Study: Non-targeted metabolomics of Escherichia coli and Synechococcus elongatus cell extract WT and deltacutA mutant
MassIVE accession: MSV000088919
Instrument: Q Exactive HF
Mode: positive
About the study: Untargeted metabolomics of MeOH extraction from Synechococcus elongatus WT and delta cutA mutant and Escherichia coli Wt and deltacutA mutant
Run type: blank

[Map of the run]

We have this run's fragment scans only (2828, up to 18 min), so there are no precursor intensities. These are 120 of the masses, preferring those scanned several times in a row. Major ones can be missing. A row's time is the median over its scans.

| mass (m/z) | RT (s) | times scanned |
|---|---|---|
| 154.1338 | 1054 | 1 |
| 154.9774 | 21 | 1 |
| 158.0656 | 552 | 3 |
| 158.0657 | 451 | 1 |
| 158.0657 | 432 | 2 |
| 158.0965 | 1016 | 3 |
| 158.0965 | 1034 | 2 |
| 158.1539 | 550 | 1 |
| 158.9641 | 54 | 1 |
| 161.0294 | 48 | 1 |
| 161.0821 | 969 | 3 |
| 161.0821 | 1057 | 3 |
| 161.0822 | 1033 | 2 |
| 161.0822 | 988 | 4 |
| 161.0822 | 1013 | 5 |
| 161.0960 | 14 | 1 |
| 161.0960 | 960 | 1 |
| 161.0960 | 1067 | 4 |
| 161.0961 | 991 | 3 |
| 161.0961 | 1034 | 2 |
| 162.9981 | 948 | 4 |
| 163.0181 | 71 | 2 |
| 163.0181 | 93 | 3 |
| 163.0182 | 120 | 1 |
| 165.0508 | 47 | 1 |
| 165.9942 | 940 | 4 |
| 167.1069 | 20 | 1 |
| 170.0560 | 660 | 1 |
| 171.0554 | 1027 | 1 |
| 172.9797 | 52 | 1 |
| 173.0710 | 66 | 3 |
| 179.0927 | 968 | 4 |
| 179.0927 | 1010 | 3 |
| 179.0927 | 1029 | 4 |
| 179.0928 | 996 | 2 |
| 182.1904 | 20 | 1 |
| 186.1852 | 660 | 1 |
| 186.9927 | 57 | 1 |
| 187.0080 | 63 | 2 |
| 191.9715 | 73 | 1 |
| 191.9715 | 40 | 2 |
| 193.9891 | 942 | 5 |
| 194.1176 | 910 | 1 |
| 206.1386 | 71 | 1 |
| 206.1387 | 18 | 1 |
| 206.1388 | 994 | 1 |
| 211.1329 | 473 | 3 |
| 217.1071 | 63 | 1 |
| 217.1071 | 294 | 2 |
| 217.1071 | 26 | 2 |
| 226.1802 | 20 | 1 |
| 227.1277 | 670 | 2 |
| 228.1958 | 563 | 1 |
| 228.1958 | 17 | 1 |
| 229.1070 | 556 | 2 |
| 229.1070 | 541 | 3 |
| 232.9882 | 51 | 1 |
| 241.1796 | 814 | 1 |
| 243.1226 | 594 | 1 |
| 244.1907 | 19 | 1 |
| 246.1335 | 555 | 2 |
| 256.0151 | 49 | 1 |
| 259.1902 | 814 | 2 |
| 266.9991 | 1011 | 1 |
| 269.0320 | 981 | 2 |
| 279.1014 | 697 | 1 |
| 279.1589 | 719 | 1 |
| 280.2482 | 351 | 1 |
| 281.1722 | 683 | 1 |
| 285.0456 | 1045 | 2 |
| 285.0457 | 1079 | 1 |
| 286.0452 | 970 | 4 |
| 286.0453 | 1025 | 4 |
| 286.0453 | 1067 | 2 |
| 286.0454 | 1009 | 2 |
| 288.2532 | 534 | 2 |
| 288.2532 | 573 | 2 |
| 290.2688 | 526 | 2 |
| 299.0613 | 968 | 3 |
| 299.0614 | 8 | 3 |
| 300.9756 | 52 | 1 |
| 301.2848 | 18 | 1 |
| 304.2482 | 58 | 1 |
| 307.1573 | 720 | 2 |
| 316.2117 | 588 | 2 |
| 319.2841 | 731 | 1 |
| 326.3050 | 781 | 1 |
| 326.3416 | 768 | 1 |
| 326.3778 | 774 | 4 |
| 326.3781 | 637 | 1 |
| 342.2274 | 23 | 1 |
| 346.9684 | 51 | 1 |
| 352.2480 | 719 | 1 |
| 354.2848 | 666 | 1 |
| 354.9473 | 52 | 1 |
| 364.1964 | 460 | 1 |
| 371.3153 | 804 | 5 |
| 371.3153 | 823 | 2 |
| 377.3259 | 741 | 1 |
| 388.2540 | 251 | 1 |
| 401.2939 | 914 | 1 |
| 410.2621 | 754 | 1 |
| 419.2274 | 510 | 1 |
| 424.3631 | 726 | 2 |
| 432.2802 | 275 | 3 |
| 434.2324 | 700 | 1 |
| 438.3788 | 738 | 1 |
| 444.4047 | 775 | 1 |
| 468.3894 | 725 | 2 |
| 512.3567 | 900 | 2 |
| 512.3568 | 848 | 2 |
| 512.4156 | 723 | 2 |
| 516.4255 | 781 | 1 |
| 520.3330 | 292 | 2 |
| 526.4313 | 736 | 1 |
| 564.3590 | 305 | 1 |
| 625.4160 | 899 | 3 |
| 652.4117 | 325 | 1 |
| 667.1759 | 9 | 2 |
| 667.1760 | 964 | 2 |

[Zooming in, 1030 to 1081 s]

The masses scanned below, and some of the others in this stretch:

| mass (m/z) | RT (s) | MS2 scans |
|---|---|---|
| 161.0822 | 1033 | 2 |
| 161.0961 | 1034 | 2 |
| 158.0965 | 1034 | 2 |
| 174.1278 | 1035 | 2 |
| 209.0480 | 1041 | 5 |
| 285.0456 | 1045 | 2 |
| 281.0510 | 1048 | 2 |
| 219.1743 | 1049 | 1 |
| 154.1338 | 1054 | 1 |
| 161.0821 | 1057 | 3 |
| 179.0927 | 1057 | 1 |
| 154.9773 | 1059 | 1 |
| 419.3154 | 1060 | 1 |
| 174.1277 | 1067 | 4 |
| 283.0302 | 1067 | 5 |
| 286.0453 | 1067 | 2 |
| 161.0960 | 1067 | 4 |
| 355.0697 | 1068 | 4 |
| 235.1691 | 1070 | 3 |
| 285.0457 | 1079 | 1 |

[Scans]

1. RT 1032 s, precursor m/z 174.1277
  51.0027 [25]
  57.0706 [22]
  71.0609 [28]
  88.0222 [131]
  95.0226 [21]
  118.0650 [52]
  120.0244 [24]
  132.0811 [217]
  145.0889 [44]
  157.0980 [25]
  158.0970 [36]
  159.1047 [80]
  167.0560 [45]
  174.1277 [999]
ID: [M+H]+ of C12H15N, probably 2,2,4-Trimethyl-1,2-dihydroquinoline, CC1=CC(C)(C)Nc2ccccc21.
Possible structures for C12H15N [M+H]+ (probability): 2,2,4-Trimethyl-1,2-dihydroquinoline, CC1=CC(C)(C)Nc2ccccc21 0.82 | something else 0.18
Annotated peaks: 57.0706 C4H9+ | 118.0650 C8H8N+ | 132.0811 C9H10N+ | 145.0889 C10H11N+• | 158.0970 C11H12N+ | 159.1047 C11H13N+• | 174.1277 precursor

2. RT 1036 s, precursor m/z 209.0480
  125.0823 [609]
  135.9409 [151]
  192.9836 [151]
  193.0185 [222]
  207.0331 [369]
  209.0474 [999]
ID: Reads as siloxane background ion. A better scan would help confirm this.

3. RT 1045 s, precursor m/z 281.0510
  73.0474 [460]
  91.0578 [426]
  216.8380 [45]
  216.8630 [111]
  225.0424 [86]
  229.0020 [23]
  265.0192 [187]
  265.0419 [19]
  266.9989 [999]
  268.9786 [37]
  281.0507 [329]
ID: Reads as siloxane background ion.

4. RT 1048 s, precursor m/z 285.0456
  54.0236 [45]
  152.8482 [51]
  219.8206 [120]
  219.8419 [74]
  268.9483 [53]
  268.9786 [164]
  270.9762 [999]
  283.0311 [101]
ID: Reads as inorganic or metal-containing ion. A better scan would help confirm this.

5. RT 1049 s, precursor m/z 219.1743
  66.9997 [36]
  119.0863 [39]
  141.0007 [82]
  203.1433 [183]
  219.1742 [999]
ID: C15H23O+; most likely C15H22O as [M+H]+. No structure assigned.
Annotated peaks: 119.0863 C9H11+ | 203.1433 C14H19O+ | 219.1742 precursor

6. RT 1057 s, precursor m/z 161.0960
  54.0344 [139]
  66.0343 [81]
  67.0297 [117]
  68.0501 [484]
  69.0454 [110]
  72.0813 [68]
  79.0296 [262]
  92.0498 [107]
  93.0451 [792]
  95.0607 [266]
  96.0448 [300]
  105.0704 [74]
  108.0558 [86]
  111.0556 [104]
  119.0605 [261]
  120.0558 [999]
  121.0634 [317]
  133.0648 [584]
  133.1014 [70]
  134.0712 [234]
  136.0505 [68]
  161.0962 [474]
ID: Tentative composition C11H13O+.

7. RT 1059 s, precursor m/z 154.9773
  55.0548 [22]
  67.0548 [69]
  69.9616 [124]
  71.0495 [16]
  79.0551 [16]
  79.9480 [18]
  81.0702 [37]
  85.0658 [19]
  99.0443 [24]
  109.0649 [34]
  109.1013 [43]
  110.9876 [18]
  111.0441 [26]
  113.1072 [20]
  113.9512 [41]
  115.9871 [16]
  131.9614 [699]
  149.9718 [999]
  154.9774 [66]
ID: Reads as inorganic or metal-containing ion. A better scan would help confirm this.

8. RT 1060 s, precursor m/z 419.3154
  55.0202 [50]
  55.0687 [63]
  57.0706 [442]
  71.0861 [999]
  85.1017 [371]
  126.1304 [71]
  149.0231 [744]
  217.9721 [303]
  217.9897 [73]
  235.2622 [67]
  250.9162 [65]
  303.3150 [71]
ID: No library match. No confident formula. By mass alone: 85.1017 C6H13+, 71.0861 C5H11+.

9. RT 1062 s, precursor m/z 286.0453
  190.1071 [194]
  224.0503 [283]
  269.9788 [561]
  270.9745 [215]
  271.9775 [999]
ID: Reads as inorganic or metal-containing ion.

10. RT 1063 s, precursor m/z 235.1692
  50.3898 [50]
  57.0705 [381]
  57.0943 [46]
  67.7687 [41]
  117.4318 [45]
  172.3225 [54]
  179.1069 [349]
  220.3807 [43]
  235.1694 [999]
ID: [M+H]+ of C15H22O2, probably 3,5-Ditert-butyl-4-hydroxybenzaldehyde, CC(C)(C)c1cc(C=O)cc(C(C)(C)C)c1O.
Possible structures for C15H22O2 [M+H]+ (probability): 3,5-Ditert-butyl-4-hydroxybenzaldehyde, CC(C)(C)c1cc(C=O)cc(C(C)(C)C)c1O 0.88 | 3,5-Di-tert-butylsalicylaldehyde, CC(C)(C)c1cc(C=O)c(O)c(C(C)(C)C)c1 0.06 | something else 0.06
Annotated peaks: 57.0705 C4H9+ (piece *C(C)(C)C) | 179.1069 C11H15O2+ (piece *c1cc(C=O)cc(C(C)(C)C)c1O) | 235.1694 precursor

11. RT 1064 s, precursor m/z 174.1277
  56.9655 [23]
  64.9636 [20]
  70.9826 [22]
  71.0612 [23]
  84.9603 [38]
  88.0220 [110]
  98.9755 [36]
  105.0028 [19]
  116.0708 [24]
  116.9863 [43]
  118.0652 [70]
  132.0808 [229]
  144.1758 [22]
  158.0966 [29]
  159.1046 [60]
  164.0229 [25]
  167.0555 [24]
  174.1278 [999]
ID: [M+H]+ of C12H15N; a weak lead is 2,2,4-Trimethyl-1,2-dihydroquinoline, CC1=CC(C)(C)Nc2ccccc21 or something close to it.
Possible structures for C12H15N [M+H]+ (probability): 2,2,4-Trimethyl-1,2-dihydroquinoline, CC1=CC(C)(C)Nc2ccccc21 0.28 | something else 0.72
Annotated peaks: 118.0652 C8H8N+ | 132.0808 C9H10N+ | 158.0966 C11H12N+ | 159.1046 C11H13N+• | 174.1278 precursor

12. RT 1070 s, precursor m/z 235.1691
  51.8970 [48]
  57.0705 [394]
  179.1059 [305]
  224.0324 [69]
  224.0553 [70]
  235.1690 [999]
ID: C15H23O2+; most likely C15H22O2 as [M+H]+. No structure assigned.

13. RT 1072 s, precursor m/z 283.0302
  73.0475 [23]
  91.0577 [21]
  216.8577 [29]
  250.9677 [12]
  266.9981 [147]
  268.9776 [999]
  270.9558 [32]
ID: Reads as inorganic or metal-containing ion.

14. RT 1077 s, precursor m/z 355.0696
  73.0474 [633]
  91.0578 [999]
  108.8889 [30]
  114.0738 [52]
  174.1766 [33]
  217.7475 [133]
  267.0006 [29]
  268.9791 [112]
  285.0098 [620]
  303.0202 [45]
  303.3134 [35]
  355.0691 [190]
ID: Reads as siloxane background ion.

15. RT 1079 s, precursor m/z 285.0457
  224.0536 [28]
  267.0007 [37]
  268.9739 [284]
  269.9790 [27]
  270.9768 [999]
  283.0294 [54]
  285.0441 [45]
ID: Reads as inorganic or metal-containing ion.

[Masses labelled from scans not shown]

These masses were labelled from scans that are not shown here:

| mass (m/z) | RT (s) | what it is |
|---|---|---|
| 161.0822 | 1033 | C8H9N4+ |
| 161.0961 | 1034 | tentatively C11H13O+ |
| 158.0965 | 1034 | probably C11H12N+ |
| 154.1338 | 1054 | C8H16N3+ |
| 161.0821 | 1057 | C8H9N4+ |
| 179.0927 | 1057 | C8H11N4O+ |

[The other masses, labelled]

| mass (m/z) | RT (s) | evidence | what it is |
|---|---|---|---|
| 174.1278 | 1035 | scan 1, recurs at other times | likely 2,2,4-Trimethyl-1,2-dihydroquinoline, C12H15N [M+H]+, usually a lab contaminant (perhaps background, or a peak's tail) |
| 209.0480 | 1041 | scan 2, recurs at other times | probably a siloxane background ion (perhaps background, or a peak's tail) |
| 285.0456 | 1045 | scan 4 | probably an inorganic or metal-containing ion |
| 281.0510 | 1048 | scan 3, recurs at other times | probably a siloxane background ion (perhaps background, or a peak's tail) |
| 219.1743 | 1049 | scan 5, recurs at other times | probably C15H22O [M+H]+ (perhaps background, or a peak's tail) |
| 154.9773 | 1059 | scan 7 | probably an inorganic or metal-containing ion |
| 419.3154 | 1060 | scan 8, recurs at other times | unlabelled (perhaps background, or a peak's tail) |
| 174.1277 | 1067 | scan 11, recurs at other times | tentatively 2,2,4-Trimethyl-1,2-dihydroquinoline or an isomer, C12H15N [M+H]+, usually a lab contaminant (perhaps background, or a peak's tail) |
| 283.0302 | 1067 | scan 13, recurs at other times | probably an inorganic or metal-containing ion (perhaps background, or a peak's tail) |
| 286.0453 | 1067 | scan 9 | probably an inorganic or metal-containing ion |
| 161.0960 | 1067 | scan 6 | tentatively C11H13O+ |
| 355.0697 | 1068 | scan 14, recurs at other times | probably a siloxane background ion (perhaps background, or a peak's tail) |
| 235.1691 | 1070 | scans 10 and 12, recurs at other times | likely 3,5-Ditert-butyl-4-hydroxybenzaldehyde, C15H22O2 [M+H]+, usually a lab contaminant (perhaps background, or a peak's tail) |
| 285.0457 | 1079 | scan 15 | probably an inorganic or metal-containing ion |